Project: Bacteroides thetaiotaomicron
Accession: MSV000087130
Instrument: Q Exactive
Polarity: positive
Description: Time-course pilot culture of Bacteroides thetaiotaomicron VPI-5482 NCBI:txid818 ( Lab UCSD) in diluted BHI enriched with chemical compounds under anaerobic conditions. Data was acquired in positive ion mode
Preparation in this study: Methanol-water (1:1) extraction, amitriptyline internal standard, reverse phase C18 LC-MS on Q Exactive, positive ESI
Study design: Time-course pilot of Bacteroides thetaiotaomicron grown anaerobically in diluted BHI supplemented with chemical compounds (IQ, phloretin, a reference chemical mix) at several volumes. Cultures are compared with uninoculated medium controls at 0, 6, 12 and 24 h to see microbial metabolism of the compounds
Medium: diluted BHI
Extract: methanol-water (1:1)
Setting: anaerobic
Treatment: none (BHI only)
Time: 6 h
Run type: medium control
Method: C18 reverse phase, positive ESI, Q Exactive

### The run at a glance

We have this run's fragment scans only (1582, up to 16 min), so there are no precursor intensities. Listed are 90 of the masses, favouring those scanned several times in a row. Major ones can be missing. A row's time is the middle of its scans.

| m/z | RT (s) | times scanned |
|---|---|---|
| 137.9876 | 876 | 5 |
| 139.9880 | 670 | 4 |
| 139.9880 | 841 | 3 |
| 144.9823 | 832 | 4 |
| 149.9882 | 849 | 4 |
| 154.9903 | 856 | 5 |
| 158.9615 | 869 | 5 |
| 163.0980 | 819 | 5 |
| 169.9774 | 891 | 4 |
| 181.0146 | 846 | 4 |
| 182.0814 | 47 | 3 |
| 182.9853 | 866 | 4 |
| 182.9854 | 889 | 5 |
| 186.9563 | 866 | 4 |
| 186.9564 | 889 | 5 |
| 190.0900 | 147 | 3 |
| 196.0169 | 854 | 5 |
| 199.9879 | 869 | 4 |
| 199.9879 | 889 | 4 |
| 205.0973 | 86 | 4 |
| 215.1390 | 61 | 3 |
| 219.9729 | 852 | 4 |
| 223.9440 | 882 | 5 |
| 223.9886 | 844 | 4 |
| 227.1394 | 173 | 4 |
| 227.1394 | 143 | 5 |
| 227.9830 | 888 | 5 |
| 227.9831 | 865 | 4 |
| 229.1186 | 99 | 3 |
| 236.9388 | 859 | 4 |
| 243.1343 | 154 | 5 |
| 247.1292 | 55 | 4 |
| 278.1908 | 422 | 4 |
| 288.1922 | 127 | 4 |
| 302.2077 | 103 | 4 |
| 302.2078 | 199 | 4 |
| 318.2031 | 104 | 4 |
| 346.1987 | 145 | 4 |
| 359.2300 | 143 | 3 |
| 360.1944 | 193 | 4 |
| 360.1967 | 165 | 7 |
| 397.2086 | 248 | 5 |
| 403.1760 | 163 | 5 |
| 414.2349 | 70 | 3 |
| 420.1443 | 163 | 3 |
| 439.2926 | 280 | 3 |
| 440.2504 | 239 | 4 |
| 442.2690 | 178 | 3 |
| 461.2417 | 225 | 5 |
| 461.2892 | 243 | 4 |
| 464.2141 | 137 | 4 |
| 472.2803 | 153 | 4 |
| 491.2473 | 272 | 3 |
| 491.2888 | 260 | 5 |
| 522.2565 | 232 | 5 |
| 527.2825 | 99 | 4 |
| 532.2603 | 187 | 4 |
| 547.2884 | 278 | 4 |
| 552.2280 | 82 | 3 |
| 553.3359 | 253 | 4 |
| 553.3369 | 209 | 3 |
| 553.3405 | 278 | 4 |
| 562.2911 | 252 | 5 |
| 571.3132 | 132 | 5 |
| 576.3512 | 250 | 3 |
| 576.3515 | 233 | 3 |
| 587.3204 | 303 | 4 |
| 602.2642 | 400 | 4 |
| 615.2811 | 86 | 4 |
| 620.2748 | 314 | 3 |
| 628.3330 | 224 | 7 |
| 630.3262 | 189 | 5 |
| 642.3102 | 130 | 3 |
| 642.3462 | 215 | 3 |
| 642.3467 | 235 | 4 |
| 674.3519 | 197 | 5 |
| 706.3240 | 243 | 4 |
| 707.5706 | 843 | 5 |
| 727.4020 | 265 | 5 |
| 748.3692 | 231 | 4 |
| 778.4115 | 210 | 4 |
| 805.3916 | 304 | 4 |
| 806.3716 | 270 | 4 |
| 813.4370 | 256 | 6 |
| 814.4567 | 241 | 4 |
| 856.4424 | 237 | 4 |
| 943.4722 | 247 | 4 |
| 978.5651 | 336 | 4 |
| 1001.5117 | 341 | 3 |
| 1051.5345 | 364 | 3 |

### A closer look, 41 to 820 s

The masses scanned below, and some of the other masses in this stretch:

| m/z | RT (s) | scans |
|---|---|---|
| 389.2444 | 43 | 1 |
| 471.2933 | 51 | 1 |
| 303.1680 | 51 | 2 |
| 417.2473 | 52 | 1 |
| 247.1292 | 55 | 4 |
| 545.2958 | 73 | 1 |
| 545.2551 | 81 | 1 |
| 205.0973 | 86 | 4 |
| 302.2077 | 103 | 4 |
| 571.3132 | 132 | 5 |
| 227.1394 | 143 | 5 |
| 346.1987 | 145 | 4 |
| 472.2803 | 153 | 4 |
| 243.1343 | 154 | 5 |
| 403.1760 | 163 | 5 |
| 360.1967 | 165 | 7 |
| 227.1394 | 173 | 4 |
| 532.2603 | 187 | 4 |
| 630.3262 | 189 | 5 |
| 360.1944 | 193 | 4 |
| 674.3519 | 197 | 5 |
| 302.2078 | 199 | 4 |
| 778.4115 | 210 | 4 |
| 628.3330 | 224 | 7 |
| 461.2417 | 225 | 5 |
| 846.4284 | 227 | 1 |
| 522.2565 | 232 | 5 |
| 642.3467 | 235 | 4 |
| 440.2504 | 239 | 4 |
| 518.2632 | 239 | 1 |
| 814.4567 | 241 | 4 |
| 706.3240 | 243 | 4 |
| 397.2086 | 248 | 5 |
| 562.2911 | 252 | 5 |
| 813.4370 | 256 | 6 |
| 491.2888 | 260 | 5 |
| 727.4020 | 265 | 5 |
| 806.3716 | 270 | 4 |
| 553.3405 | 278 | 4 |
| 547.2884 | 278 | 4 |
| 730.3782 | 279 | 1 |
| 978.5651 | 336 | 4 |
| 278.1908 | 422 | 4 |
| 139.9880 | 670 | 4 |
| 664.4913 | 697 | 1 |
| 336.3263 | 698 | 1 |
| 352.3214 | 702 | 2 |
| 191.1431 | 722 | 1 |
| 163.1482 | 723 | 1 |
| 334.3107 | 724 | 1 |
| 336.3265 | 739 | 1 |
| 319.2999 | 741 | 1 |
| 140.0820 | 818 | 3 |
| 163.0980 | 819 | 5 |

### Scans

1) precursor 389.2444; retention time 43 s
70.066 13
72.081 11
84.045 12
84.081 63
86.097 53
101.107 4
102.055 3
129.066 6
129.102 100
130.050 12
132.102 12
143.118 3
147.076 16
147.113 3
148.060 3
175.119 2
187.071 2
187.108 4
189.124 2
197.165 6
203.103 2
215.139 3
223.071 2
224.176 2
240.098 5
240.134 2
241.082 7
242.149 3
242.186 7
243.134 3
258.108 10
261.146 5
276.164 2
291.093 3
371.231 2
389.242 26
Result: Level 4: C22H32N2O4 | [M+H]+.
Peak assignments:
70.066 = C4H8N+
72.081 = C4H10N+
84.045 = C4H6NO+
84.081 = C5H10N+
86.097 = C5H12N+
129.066 = C5H9N2O2+
129.102 = C6H13N2O+
130.050 = C5H8NO3+
132.102 = C6H14NO2+
147.076 = C5H11N2O3+
197.165 = C11H21N2O+
389.242 = C22H33N2O4+ (precursor)

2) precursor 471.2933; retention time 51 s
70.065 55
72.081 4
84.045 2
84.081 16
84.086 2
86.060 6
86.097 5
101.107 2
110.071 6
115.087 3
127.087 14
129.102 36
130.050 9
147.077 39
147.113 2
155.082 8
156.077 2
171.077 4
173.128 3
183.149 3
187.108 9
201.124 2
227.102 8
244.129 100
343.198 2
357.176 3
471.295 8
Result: Ion C21H39N6O6+, likely [M+H]+ of C21H38N6O6; structure open. (p = 0.99).
Peak assignments:
70.065 = C4H8N+
84.081 = C5H10N+
86.060 = C4H8NO+
86.097 = C5H12N+
110.071 = C5H8N3+
127.087 = C6H11N2O+
129.102 = C6H13N2O+
130.050 = C5H8NO3+
147.077 = C5H11N2O3+
155.082 = C7H11N2O2+
171.077 = C7H11N2O3+
187.108 = C8H15N2O3+
227.102 = C10H15N2O4+
244.129 = C10H18N3O4+
471.295 = C21H39N6O6+ (precursor)
Ranked candidates for C21H38N6O6 [M+H]+:
CC(C)C(NC(=O)C(N)CCCCN)C(=O)N1CCCC1C(=O)NC(CCC(N)=O)C(=O)O (in silico) 0.21
something else 0.79

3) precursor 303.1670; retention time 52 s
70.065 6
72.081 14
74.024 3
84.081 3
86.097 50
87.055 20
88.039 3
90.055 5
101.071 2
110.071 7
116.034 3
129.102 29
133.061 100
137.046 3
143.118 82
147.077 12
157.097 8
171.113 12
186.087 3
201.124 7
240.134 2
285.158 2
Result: Ion C12H23N4O5+, likely [M+H]+ of C12H22N4O5; structure open. (p = 0.95).
Peak assignments:
70.065 = C4H8N+
72.081 = C4H10N+
86.097 = C5H12N+
87.055 = C3H7N2O+
90.055 = C3H8NO2+
110.071 = C5H8N3+
129.102 = C6H13N2O+
133.061 = C4H9N2O3+
143.118 = C7H15N2O+
147.077 = C5H11N2O3+
157.097 = C7H13N2O2+
171.113 = C8H15N2O2+
201.124 = C9H17N2O3+

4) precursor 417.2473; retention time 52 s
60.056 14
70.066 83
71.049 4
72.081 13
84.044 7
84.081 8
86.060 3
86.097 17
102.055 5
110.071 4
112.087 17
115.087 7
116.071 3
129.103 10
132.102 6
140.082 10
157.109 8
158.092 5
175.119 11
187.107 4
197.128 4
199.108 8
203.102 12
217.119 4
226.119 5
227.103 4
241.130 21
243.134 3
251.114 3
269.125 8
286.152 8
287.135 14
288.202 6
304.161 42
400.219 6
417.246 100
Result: Ion C17H33N6O6+, likely [M+H]+ of C17H32N6O6; structure open. (p = 0.98).
Peak assignments:
70.066 = C4H8N+
71.049 = C4H7O+
72.081 = C4H10N+
84.044 = C4H6NO+
84.081 = C5H10N+
86.097 = C5H12N+
102.055 = C4H8NO2+
110.071 = C5H8N3+
112.087 = C5H10N3+
115.087 = C5H11N2O+
129.103 = C6H13N2O+
132.102 = C6H14NO2+
140.082 = C6H10N3O+
157.109 = C6H13N4O+
158.092 = C6H12N3O2+
175.119 = C6H15N4O2+
187.107 = C8H15N2O3+
197.128 = C10H17N2O2+
199.108 = C9H15N2O3+
203.102 = C8H15N2O4+
217.119 = C9H17N2O4+
226.119 = C10H16N3O3+
227.103 = C10H15N2O4+
241.130 = C10H17N4O3+
269.125 = C11H17N4O4+
286.152 = C11H20N5O4+
287.135 = C11H19N4O5+
304.161 = C11H22N5O5+
400.219 = C17H30N5O6+
417.246 = C17H33N6O6+ (precursor)

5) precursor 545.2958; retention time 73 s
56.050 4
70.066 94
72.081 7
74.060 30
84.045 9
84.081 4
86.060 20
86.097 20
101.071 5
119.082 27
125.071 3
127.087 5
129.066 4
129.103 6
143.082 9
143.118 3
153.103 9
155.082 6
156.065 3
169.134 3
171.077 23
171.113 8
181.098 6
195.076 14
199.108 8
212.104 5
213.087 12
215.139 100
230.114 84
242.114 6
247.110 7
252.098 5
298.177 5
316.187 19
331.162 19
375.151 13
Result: Ion C23H41N6O9+, likely [M+H]+ of C23H40N6O9; structure open. (p = 0.96). Class: Polypeptides.
Peak assignments:
70.066 = C4H8N+
72.081 = C4H10N+
74.060 = C3H8NO+
84.045 = C4H6NO+
84.081 = C5H10N+
86.060 = C4H8NO+
86.097 = C5H12N+
101.071 = C4H9N2O+
119.082 = C4H11N2O2+
127.087 = C6H11N2O+
129.066 = C5H9N2O2+
129.103 = C6H13N2O+
143.082 = C6H11N2O2+
153.103 = C8H13N2O+
155.082 = C7H11N2O2+
171.077 = C7H11N2O3+
171.113 = C8H15N2O2+
181.098 = C9H13N2O2+
195.076 = C9H11N2O3+
199.108 = C9H15N2O3+
212.104 = C9H14N3O3+
213.087 = C9H13N2O4+
215.139 = C10H19N2O3+
230.114 = C9H16N3O4+
242.114 = C10H16N3O4+
252.098 = C11H14N3O4+
298.177 = C14H24N3O4+
316.187 = C14H26N3O5+
331.162 = C13H23N4O6+
375.151 = C14H23N4O8+

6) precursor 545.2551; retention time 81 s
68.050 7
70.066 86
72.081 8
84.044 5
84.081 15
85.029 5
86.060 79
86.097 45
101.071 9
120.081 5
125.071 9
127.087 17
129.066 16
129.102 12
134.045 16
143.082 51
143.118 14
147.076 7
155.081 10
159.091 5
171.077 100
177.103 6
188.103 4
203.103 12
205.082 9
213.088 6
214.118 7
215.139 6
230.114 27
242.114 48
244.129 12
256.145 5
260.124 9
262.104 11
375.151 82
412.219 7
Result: Ion C22H37N6O10+, likely [M+H]+ of C22H36N6O10; structure open. (p = 0.97).
Peak assignments:
68.050 = C4H6N+
70.066 = C4H8N+
72.081 = C4H10N+
84.044 = C4H6NO+
84.081 = C5H10N+
85.029 = C4H5O2+
86.060 = C4H8NO+
86.097 = C5H12N+
101.071 = C4H9N2O+
120.081 = C8H10N+
125.071 = C6H9N2O+
127.087 = C6H11N2O+
129.066 = C5H9N2O2+
129.102 = C6H13N2O+
134.045 = C4H8NO4+
143.082 = C6H11N2O2+
143.118 = C7H15N2O+
147.076 = C5H11N2O3+
155.081 = C7H11N2O2+
159.091 = C10H11N2+
171.077 = C7H11N2O3+
177.103 = C10H13N2O+
188.103 = C7H14N3O3+
203.103 = C8H15N2O4+
205.082 = C7H13N2O5+
214.118 = C9H16N3O3+
215.139 = C10H19N2O3+
230.114 = C9H16N3O4+
242.114 = C10H16N3O4+
244.129 = C10H18N3O4+
256.145 = C15H18N3O+
260.124 = C10H18N3O5+
262.104 = C9H16N3O6+
375.151 = C14H23N4O8+

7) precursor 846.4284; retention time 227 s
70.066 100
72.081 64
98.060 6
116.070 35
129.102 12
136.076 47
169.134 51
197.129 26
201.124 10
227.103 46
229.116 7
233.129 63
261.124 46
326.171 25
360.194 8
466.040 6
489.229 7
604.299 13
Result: Ion C40H60N7O13+, likely [M+H]+ of C40H59N7O13; structure open. (p = 0.98). Class: Polypeptides.
Peak assignments:
70.066 = C4H8N+
72.081 = C4H10N+
98.060 = C5H8NO+
116.070 = C5H10NO2+
129.102 = C6H13N2O+
136.076 = C8H10NO+
169.134 = C9H17N2O+
197.129 = C10H17N2O2+
201.124 = C9H17N2O3+
233.129 = C13H17N2O2+
261.124 = C14H17N2O3+
326.171 = C15H24N3O5+
360.194 = C20H22N7+
604.299 = C29H42N5O9+

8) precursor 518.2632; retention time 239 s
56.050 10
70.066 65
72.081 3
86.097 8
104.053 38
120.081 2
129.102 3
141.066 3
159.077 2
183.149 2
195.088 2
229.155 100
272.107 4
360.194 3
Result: Ion C22H40N5O7S+, likely [M+H]+ of C22H39N5O7S; structure open. (p = 0.99).
Peak assignments:
56.050 = C3H6N+
70.066 = C4H8N+
86.097 = C5H12N+
104.053 = C4H10NS+
229.155 = C11H21N2O3+

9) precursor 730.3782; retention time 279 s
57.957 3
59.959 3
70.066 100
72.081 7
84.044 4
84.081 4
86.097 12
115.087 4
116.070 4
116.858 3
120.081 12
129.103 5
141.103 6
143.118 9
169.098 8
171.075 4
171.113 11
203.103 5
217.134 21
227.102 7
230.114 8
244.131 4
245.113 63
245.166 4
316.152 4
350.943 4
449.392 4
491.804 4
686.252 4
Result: Ion C35H52N7O10+, likely [M+H]+ of C35H51N7O10; structure open. (p = 0.92). Class: Carboxylic acids and derivatives.
Peak assignments:
70.066 = C4H8N+
72.081 = C4H10N+
84.081 = C5H10N+
86.097 = C5H12N+
115.087 = C5H11N2O+
116.070 = C5H10NO2+
120.081 = C8H10N+
129.103 = C6H13N2O+
141.103 = C7H13N2O+
143.118 = C7H15N2O+
169.098 = C8H13N2O2+
171.113 = C8H15N2O2+
217.134 = C13H17N2O+
227.102 = C10H15N2O4+
230.114 = C9H16N3O4+
245.113 = C10H17N2O5+
Ranked candidates for C35H51N7O10 [M+H]+:
CC(C)CC(NC(=O)CN)C(=O)NC(C)C(=O)N1CCCC1C(=O)NC(Cc1ccccc1)C(=O)N1CCCC1C(=O)NC(CCC(=O)O)C(=O)O (in silico) 0.15
something else 0.85

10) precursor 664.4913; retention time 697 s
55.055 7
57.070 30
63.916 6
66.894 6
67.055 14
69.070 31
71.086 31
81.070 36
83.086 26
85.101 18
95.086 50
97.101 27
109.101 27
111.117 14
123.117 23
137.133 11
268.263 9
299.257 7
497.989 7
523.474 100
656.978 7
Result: Level 3: PE 30:0 | C35H70NO8P | [M+H]+.
Peak assignments:
55.055 = C4H7+
57.070 = C4H9+
67.055 = C5H7+
69.070 = C5H9+
71.086 = C5H11+
81.070 = C6H9+
83.086 = C6H11+
85.101 = C6H13+
95.086 = C7H11+
97.101 = C7H13+
109.101 = C8H13+
111.117 = C8H15+
123.117 = C9H15+
137.133 = C10H17+
268.263 = C17H34NO+
523.474 = C33H63O4+

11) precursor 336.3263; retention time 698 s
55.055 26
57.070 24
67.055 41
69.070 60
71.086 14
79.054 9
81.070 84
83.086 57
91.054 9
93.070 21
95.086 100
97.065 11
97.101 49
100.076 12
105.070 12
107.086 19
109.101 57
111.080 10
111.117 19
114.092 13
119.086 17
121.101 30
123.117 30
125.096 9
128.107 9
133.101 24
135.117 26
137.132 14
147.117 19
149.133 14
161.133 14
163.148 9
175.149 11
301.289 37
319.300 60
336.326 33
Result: Ion formula C22H42NO+; adduct and structure open. (p = 0.99).
Peak assignments:
55.055 = C4H7+
57.070 = C4H9+
67.055 = C5H7+
69.070 = C5H9+
71.086 = C5H11+
79.054 = C6H7+
81.070 = C6H9+
83.086 = C6H11+
91.054 = C7H7+
93.070 = C7H9+
95.086 = C7H11+
97.065 = C6H9O+
97.101 = C7H13+
100.076 = C5H10NO+
105.070 = C8H9+
107.086 = C8H11+
109.101 = C8H13+
111.080 = C7H11O+
111.117 = C8H15+
114.092 = C6H12NO+
119.086 = C9H11+
121.101 = C9H13+
123.117 = C9H15+
125.096 = C8H13O+
128.107 = C7H14NO+
133.101 = C10H13+
135.117 = C10H15+
137.132 = C10H17+
147.117 = C11H15+
149.133 = C11H17+
161.133 = C12H17+
163.148 = C12H19+
175.149 = C13H19+
301.289 = C22H37+
319.300 = C22H39O+
336.326 = C22H42NO+ (precursor)

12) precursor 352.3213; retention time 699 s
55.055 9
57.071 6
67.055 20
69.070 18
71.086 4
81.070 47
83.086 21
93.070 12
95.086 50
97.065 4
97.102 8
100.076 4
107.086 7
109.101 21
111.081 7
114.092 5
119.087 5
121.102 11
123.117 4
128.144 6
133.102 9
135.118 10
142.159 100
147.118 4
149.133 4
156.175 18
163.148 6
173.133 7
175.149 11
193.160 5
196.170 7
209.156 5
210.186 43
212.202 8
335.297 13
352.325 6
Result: Ion formula C22H42NO2+; adduct and structure open. (p = 0.93).
Peak assignments:
55.055 = C4H7+
57.071 = C4H9+
67.055 = C5H7+
69.070 = C5H9+
71.086 = C5H11+
81.070 = C6H9+
83.086 = C6H11+
93.070 = C7H9+
95.086 = C7H11+
97.065 = C6H9O+
97.102 = C7H13+
100.076 = C5H10NO+
107.086 = C8H11+
109.101 = C8H13+
111.081 = C7H11O+
114.092 = C6H12NO+
121.102 = C9H13+
123.117 = C9H15+
128.144 = C8H18N+
133.102 = C10H13+
135.118 = C10H15+
142.159 = C9H20N+
147.118 = C11H15+
149.133 = C11H17+
156.175 = C10H22N+
163.148 = C12H19+
173.133 = C13H17+
175.149 = C13H19+
193.160 = C13H21O+
196.170 = C12H22NO+
210.186 = C13H24NO+
212.202 = C13H26NO+
352.325 = C22H42NO2+ (precursor)

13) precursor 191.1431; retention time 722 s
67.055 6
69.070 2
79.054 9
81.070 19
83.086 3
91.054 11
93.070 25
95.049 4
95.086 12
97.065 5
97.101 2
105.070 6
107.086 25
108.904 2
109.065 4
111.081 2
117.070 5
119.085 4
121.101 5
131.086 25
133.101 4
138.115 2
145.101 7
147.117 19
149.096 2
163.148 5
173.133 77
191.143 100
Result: Ion formula C13H19O+; adduct and structure open. (p = 1.00).
Peak assignments:
67.055 = C5H7+
79.054 = C6H7+
81.070 = C6H9+
91.054 = C7H7+
93.070 = C7H9+
95.049 = C6H7O+
95.086 = C7H11+
97.065 = C6H9O+
105.070 = C8H9+
107.086 = C8H11+
109.065 = C7H9O+
117.070 = C9H9+
119.085 = C9H11+
121.101 = C9H13+
131.086 = C10H11+
133.101 = C10H13+
145.101 = C11H13+
147.117 = C11H15+
163.148 = C12H19+
173.133 = C13H17+
191.143 = C13H19O+ (precursor)

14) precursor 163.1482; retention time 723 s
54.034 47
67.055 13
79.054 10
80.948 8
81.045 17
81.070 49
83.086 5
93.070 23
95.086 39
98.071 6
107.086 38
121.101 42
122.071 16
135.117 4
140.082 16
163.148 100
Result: Ion formula C12H19+; adduct and structure open. (p = 1.00).
Peak assignments:
67.055 = C5H7+
79.054 = C6H7+
81.070 = C6H9+
83.086 = C6H11+
93.070 = C7H9+
95.086 = C7H11+
107.086 = C8H11+
121.101 = C9H13+
135.117 = C10H15+
163.148 = C12H19+ (precursor)

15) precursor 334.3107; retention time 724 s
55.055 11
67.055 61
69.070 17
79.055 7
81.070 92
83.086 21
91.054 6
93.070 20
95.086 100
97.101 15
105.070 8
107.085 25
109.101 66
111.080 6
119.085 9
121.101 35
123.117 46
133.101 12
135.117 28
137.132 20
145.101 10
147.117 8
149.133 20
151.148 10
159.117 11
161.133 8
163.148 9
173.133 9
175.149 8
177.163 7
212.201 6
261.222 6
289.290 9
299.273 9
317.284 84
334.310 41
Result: Ion formula C22H40NO+; adduct and structure open. (p = 1.00). Class: Fatty Acyls.
Peak assignments:
55.055 = C4H7+
67.055 = C5H7+
69.070 = C5H9+
79.055 = C6H7+
81.070 = C6H9+
83.086 = C6H11+
91.054 = C7H7+
93.070 = C7H9+
95.086 = C7H11+
97.101 = C7H13+
105.070 = C8H9+
107.085 = C8H11+
109.101 = C8H13+
111.080 = C7H11O+
119.085 = C9H11+
121.101 = C9H13+
123.117 = C9H15+
133.101 = C10H13+
135.117 = C10H15+
137.132 = C10H17+
145.101 = C11H13+
147.117 = C11H15+
149.133 = C11H17+
151.148 = C11H19+
159.117 = C12H15+
161.133 = C12H17+
163.148 = C12H19+
173.133 = C13H17+
175.149 = C13H19+
177.163 = C13H21+
212.201 = C13H26NO+
261.222 = C18H29O+
299.273 = C22H35+
317.284 = C22H37O+
334.310 = C22H40NO+ (precursor)

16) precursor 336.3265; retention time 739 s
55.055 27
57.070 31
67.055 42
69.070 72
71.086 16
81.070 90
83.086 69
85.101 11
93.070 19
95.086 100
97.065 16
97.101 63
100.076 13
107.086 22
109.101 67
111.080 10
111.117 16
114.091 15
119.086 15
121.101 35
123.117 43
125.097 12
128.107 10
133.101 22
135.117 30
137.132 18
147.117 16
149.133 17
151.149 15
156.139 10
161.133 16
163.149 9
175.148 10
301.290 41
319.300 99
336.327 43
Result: A weak lead: FA 22:2 amide, C22H41NO, [M+H]+. (p = 0.92).
Peak assignments:
55.055 = C4H7+
57.070 = C4H9+
67.055 = C5H7+
69.070 = C5H9+
71.086 = C5H11+
81.070 = C6H9+
83.086 = C6H11+
85.101 = C6H13+
93.070 = C7H9+
95.086 = C7H11+
97.065 = C6H9O+
97.101 = C7H13+
100.076 = C5H10NO+
107.086 = C8H11+
109.101 = C8H13+
111.080 = C7H11O+
111.117 = C8H15+
114.091 = C6H12NO+
119.086 = C9H11+
121.101 = C9H13+
123.117 = C9H15+
125.097 = C8H13O+
128.107 = C7H14NO+
133.101 = C10H13+
135.117 = C10H15+
137.132 = C10H17+
147.117 = C11H15+
149.133 = C11H17+
151.149 = C11H19+
156.139 = C9H18NO+
161.133 = C12H17+
163.149 = C12H19+
175.148 = C13H19+
301.290 = C22H37+
319.300 = C22H39O+
336.327 = C22H42NO+ (precursor)

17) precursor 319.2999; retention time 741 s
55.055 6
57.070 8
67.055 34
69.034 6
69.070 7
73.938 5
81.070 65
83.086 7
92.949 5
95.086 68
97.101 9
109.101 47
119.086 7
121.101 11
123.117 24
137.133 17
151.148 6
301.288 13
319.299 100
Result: Elutes with scan 16, and together they fit one molecule, C22H41NO, as [M+H]+ there and [M+H-NH3]+ here. That would make the ion C22H39O+.
Peak assignments:
55.055 = C4H7+
57.070 = C4H9+
67.055 = C5H7+
69.034 = C4H5O+
69.070 = C5H9+
81.070 = C6H9+
83.086 = C6H11+
95.086 = C7H11+
97.101 = C7H13+
109.101 = C8H13+
119.086 = C9H11+
121.101 = C9H13+
123.117 = C9H15+
137.133 = C10H17+
151.148 = C11H19+
301.288 = C22H37+
319.299 = C22H39O+ (precursor)

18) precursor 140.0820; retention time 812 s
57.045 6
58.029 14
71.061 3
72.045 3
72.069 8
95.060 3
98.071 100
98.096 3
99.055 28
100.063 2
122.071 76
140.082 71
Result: Ion formula C6H10N3O+; adduct and structure open. (p = 1.00).
Peak assignments:
57.045 = C2H5N2+
58.029 = C2H4NO+
98.071 = C4H8N3+
99.055 = C4H7N2O+
122.071 = C6H8N3+
140.082 = C6H10N3O+ (precursor)

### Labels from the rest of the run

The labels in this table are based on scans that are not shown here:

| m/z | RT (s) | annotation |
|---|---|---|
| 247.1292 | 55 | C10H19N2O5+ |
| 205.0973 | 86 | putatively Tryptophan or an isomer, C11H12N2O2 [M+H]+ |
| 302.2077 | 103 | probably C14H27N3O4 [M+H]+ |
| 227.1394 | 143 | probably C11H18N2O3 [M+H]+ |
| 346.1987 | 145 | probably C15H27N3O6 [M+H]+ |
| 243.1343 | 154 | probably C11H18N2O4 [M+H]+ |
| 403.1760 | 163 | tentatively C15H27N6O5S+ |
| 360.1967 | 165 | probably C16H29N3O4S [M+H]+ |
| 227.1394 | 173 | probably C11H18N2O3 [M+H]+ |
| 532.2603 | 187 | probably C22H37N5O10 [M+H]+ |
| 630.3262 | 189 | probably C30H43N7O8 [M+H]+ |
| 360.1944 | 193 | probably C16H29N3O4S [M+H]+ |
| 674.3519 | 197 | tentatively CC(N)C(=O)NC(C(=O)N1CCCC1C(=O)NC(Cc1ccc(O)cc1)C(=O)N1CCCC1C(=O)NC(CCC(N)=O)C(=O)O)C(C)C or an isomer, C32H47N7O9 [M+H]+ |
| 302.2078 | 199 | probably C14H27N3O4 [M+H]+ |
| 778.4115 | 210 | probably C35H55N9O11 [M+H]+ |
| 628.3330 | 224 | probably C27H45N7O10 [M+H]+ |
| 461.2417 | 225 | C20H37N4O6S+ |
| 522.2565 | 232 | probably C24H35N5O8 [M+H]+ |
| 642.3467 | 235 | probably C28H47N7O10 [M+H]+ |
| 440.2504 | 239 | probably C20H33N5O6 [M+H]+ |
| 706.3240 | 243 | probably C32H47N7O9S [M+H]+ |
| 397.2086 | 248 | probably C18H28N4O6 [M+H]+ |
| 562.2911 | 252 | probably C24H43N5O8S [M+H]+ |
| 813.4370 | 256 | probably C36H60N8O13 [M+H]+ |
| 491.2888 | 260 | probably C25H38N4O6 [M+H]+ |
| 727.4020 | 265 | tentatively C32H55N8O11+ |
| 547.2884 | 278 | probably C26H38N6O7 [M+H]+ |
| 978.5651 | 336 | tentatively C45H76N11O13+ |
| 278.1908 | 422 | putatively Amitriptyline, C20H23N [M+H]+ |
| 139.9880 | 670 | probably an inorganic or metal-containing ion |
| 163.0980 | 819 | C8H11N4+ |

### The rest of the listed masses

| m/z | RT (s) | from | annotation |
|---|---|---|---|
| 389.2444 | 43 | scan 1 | probably C22H32N2O4 [M+H]+ |
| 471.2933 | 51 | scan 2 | probably C21H38N6O6 [M+H]+ |
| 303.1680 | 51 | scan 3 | probably C12H22N4O5 [M+H]+ |
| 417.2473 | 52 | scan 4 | probably C17H32N6O6 [M+H]+ |
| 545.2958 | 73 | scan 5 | probably C23H40N6O9 [M+H]+ |
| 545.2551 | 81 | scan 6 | probably C22H36N6O10 [M+H]+ |
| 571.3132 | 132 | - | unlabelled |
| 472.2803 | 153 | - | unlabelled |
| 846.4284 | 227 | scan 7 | probably C40H59N7O13 [M+H]+ |
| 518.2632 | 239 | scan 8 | probably C22H39N5O7S [M+H]+ |
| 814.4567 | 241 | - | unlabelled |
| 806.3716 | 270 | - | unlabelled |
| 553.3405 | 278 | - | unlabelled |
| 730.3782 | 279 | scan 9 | probably C35H51N7O10 [M+H]+ |
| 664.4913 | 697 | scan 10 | PE 30:0, C35H70NO8P [M+H]+ |
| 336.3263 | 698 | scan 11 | C22H42NO+ |
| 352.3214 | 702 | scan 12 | C22H42NO2+ |
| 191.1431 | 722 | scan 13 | C13H19O+ |
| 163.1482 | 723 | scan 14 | C12H19+ |
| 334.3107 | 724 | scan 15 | C22H40NO+ |
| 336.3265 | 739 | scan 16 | tentatively FA 22:2 amide, C22H41NO [M+H]+, usually a lab contaminant |
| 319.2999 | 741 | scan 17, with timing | probably [M+H-NH3]+ of the molecule that gives 336.3265 (tentatively FA 22:2 amide), usually a lab contaminant |
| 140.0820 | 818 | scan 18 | C6H10N3O+ |

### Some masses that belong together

- At 739 s, 2 masses probably come from one molecule, tentatively FA 22:2 amide (C22H41NO), usually a lab contaminant: 336.3265 [M+H]+ and 319.2999 [M+H-NH3]+.